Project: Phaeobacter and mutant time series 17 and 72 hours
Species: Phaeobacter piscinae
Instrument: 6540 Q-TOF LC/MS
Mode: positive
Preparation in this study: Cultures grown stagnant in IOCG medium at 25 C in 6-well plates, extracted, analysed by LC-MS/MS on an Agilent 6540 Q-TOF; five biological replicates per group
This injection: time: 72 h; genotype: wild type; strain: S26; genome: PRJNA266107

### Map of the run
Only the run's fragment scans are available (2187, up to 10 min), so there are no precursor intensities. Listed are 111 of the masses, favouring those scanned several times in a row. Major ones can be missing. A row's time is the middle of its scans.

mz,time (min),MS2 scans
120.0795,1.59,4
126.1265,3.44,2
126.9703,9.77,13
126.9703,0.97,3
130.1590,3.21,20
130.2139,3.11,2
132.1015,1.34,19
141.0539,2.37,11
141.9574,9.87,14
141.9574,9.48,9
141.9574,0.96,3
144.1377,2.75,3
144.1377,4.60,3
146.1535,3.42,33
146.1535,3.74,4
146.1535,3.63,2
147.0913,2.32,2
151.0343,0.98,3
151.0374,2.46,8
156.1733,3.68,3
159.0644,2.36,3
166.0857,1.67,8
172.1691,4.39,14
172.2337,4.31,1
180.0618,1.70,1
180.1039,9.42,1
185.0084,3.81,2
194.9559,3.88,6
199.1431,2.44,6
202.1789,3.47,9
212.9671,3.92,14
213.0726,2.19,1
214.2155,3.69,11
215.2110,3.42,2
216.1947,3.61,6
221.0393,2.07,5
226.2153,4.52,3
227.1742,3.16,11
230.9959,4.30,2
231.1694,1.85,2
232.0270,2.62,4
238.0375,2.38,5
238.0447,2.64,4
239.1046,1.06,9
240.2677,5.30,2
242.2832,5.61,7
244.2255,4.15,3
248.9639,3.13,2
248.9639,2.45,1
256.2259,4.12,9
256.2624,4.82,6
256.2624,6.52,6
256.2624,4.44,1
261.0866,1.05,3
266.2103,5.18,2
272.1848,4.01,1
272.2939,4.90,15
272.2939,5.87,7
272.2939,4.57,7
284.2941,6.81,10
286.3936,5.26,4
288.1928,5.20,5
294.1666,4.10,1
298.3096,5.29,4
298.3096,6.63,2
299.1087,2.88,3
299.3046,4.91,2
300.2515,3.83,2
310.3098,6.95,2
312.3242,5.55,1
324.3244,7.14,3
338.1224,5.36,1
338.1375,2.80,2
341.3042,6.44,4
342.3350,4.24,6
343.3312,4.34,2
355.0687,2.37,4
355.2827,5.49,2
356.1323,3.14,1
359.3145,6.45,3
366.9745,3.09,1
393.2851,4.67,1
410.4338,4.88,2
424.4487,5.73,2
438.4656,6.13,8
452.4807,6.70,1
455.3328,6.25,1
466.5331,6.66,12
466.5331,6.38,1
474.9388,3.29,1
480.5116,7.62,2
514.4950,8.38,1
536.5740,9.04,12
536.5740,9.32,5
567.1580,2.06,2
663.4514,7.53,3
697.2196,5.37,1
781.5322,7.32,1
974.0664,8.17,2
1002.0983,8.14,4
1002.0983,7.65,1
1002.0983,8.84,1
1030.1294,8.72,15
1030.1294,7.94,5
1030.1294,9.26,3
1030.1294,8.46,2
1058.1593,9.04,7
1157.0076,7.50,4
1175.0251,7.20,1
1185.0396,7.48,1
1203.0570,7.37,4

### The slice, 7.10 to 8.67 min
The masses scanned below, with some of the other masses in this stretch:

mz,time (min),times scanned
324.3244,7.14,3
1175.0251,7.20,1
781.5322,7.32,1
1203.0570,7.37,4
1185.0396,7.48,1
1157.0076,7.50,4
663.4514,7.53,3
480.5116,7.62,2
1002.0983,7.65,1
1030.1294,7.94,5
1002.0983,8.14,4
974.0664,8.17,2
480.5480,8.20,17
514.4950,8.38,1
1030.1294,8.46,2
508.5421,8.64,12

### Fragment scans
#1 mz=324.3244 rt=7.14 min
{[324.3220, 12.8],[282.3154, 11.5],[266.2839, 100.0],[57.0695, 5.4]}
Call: Best ion formula, uncertain: C21H42NO+. (p = 0.79).
Structure candidates for C21H41NO [M+H]+, most likely first:
- 2-heptadecyl-5-methyl-4,5-dihydro-1,3-oxazole, CCCCCCCCCCCCCCCCCC1=NCC(C)O1: 14%
- 4-aminohenicos-12-en-2-one, CCCCCCCCC=CCCCCCCCC(N)CC(C)=O: 6%
- none of these: 80%
Peak formulas, by exact mass:
- 57.0695 = C4H9+
- 266.2839 = C18H36N+ (C3H6O lost)
- 282.3154 = C19H40N+ (C2H2O lost)
- 324.3220 = precursor

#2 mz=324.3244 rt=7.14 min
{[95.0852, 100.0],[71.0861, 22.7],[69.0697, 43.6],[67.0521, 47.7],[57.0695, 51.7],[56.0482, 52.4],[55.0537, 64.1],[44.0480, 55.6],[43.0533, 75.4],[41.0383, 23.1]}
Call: Best ion formula, uncertain: C21H42NO+. (p = 0.65).
Peak formulas, by exact mass:
- 41.0383 = C3H5+
- 43.0533 = C3H7+
- 55.0537 = C4H7+
- 57.0695 = C4H9+
- 69.0697 = C5H9+
- 71.0861 = C5H11+
- 95.0852 = C7H11+

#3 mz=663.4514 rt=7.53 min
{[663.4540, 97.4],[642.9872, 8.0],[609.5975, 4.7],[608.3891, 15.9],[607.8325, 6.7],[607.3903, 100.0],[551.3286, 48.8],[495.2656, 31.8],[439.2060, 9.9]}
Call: Likely Tris(2,4-di-tert-butylphenyl)phosphate, CC(C)(C)c1ccc(OP(=O)(Oc2ccc(C(C)(C)C)cc2C(C)(C)C)Oc2ccc(C(C)(C)C)cc2C(C)(C)C)c(C(C)(C)C)c1 (C42H63O4P, [M+H]+). (p = 0.82). Class: Organic phosphoric acids and derivatives. This scan alone may not settle the call.
Structure candidates for C42H63O4P [M+H]+, most likely first:
- Tris(2,4-di-tert-butylphenyl)phosphate, CC(C)(C)c1ccc(OP(=O)(Oc2ccc(C(C)(C)C)cc2C(C)(C)C)Oc2ccc(C(C)(C)C)cc2C(C)(C)C)c(C(C)(C)C)c1: 82%
- none of these: 18%
Peak formulas, by exact mass:
- 495.2656 = C30H40O4P+
- 551.3286 = C34H48O4P+
- 607.3903 = C38H56O4P+ (C4H8 lost)
- 663.4540 = precursor

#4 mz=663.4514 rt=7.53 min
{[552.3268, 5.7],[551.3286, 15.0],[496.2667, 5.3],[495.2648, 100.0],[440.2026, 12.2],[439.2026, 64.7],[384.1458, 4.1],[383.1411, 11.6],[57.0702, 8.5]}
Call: Likely Tris(2,4-di-tert-butylphenyl)phosphate, CC(C)(C)c1ccc(OP(=O)(Oc2ccc(C(C)(C)C)cc2C(C)(C)C)Oc2ccc(C(C)(C)C)cc2C(C)(C)C)c(C(C)(C)C)c1 (C42H63O4P, [M+H]+). (p = 0.81). Class: Organic phosphoric acids and derivatives.
Structure candidates for C42H63O4P [M+H]+, most likely first:
- Tris(2,4-di-tert-butylphenyl)phosphate, CC(C)(C)c1ccc(OP(=O)(Oc2ccc(C(C)(C)C)cc2C(C)(C)C)Oc2ccc(C(C)(C)C)cc2C(C)(C)C)c(C(C)(C)C)c1: 81%
- none of these: 19%
Peak formulas, by exact mass:
- 57.0702 = C4H9+ (piece *C(C)(C)C)
- 383.1411 = C22H24O4P+
- 439.2026 = C26H32O4P+
- 495.2648 = C30H40O4P+
- 551.3286 = C34H48O4P+

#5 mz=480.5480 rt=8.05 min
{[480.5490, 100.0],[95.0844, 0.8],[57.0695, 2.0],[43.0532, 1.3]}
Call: Best ion formula, uncertain: C33H70N+. (p = 0.82). Class: Organonitrogen compounds.
Peak formulas, by exact mass:
- 43.0532 = C3H7+
- 57.0695 = C4H9+
- 480.5490 = precursor

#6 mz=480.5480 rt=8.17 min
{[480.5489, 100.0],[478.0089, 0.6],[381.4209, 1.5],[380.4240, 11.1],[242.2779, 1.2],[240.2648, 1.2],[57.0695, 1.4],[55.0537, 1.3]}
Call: Composition C33H70N+; not identified further. (p = 0.96). Class: Organonitrogen compounds.
Structure candidates for C33H70N [M]+, most likely first:
- dodecyl(triheptyl)azanium, CCCCCCCCCCCC[N+](CCCCCCC)(CCCCCCC)CCCCCCC: 8%
- didecyl-heptyl-hexylazanium, CCCCCCCCCC[N+](CCCCCC)(CCCCCCC)CCCCCCCCCC: 6%
- none of these: 86%
Peak formulas, by exact mass:
- 55.0537 = C4H7+
- 57.0695 = C4H9+
- 380.4240 = C26H54N+
- 480.5489 = precursor

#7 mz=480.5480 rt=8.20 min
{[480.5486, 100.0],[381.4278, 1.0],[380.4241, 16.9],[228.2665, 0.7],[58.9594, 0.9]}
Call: Composition C33H70N+; not identified further. (p = 0.96). Class: Organonitrogen compounds.
Structure candidates for C33H70N [M]+, most likely first:
- dodecyl(triheptyl)azanium, CCCCCCCCCCCC[N+](CCCCCCC)(CCCCCCC)CCCCCCC: 26%
- didecyl-heptyl-hexylazanium, CCCCCCCCCC[N+](CCCCCC)(CCCCCCC)CCCCCCCCCC: 6%
- none of these: 68%
Peak formulas, by exact mass:
- 380.4241 = C26H54N+
- 480.5486 = precursor

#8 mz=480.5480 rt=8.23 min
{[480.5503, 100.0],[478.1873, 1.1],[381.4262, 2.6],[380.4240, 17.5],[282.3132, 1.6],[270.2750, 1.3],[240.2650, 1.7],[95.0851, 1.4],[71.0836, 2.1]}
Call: Composition C33H70N+; not identified further. (p = 0.96). Class: Organonitrogen compounds.
Structure candidates for C33H70N [M]+, most likely first:
- dodecyl(triheptyl)azanium, CCCCCCCCCCCC[N+](CCCCCCC)(CCCCCCC)CCCCCCC: 8%
- didecyl-heptyl-hexylazanium, CCCCCCCCCC[N+](CCCCCC)(CCCCCCC)CCCCCCCCCC: 6%
- none of these: 86%
Peak formulas, by exact mass:
- 282.3132 = C19H40N+
- 380.4240 = C26H54N+
- 480.5503 = precursor

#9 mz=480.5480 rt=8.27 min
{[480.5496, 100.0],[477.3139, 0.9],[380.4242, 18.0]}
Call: Composition C33H70N+; not identified further. (p = 0.95). Class: Organonitrogen compounds.
Structure candidates for C33H70N [M]+, most likely first:
- dodecyl(triheptyl)azanium, CCCCCCCCCCCC[N+](CCCCCCC)(CCCCCCC)CCCCCCC: 28%
- didecyl-heptyl-hexylazanium, CCCCCCCCCC[N+](CCCCCC)(CCCCCCC)CCCCCCCCCC: 5%
- none of these: 67%
Peak formulas, by exact mass:
- 380.4242 = C26H54N+
- 480.5496 = precursor

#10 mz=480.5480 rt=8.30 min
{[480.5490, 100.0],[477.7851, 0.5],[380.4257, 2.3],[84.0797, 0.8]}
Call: Composition C33H70N+; not identified further. (p = 0.94). Class: Organonitrogen compounds.
Structure candidates for C33H70N [M]+, most likely first:
- dodecyl(triheptyl)azanium, CCCCCCCCCCCC[N+](CCCCCCC)(CCCCCCC)CCCCCCC: 27%
- didecyl-heptyl-hexylazanium, CCCCCCCCCC[N+](CCCCCC)(CCCCCCC)CCCCCCCCCC: 4%
- none of these: 69%
Peak formulas, by exact mass:
- 380.4257 = C26H54N+
- 480.5490 = precursor

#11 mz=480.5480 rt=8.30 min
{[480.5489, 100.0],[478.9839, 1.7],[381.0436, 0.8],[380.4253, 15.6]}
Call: Composition C33H70N+; not identified further. (p = 0.95). Class: Organonitrogen compounds.
Structure candidates for C33H70N [M]+, most likely first:
- dodecyl(triheptyl)azanium, CCCCCCCCCCCC[N+](CCCCCCC)(CCCCCCC)CCCCCCC: 28%
- didecyl-heptyl-hexylazanium, CCCCCCCCCC[N+](CCCCCC)(CCCCCCC)CCCCCCCCCC: 5%
- none of these: 67%
Peak formulas, by exact mass:
- 380.4253 = C26H54N+
- 480.5489 = precursor

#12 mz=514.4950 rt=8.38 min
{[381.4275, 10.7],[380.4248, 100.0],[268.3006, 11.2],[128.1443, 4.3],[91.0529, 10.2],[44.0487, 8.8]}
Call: Composition C35H64NO+; not identified further. (p = 0.91).
Peak formulas, by exact mass:
- 44.0487 = C2H6N+
- 128.1443 = C8H18N+
- 268.3006 = C18H38N+
- 380.4248 = C26H54N+

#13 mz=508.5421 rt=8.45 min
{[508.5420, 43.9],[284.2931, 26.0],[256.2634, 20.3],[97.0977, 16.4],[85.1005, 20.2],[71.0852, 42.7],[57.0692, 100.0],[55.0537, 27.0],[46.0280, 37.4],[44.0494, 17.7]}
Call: Ion C34H70NO+, likely [M+H]+ of C34H69NO; structure open. (p = 0.81).
Peak formulas, by exact mass:
- 44.0494 = C2H6N+
- 46.0280 = CH4NO+
- 55.0537 = C4H7+
- 57.0692 = C4H9+
- 71.0852 = C5H11+
- 85.1005 = C6H13+
- 256.2634 = C16H34NO+
- 284.2931 = C18H38NO+
- 508.5420 = precursor

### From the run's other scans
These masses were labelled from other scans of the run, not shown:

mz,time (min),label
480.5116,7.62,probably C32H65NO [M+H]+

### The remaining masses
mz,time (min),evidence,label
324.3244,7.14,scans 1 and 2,tentatively C21H42NO+
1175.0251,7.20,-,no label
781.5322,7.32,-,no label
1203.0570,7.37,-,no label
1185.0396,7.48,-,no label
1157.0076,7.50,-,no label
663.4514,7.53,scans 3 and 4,"likely Tris(2,4-di-tert-butylphenyl)phosphate, C42H63O4P [M+H]+, usually a lab contaminant"
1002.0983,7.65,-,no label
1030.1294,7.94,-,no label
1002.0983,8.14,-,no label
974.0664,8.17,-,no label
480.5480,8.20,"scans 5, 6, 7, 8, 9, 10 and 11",tentatively C33H70N+
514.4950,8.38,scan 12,C35H64NO+
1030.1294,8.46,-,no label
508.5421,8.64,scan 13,probably C34H69NO [M+H]+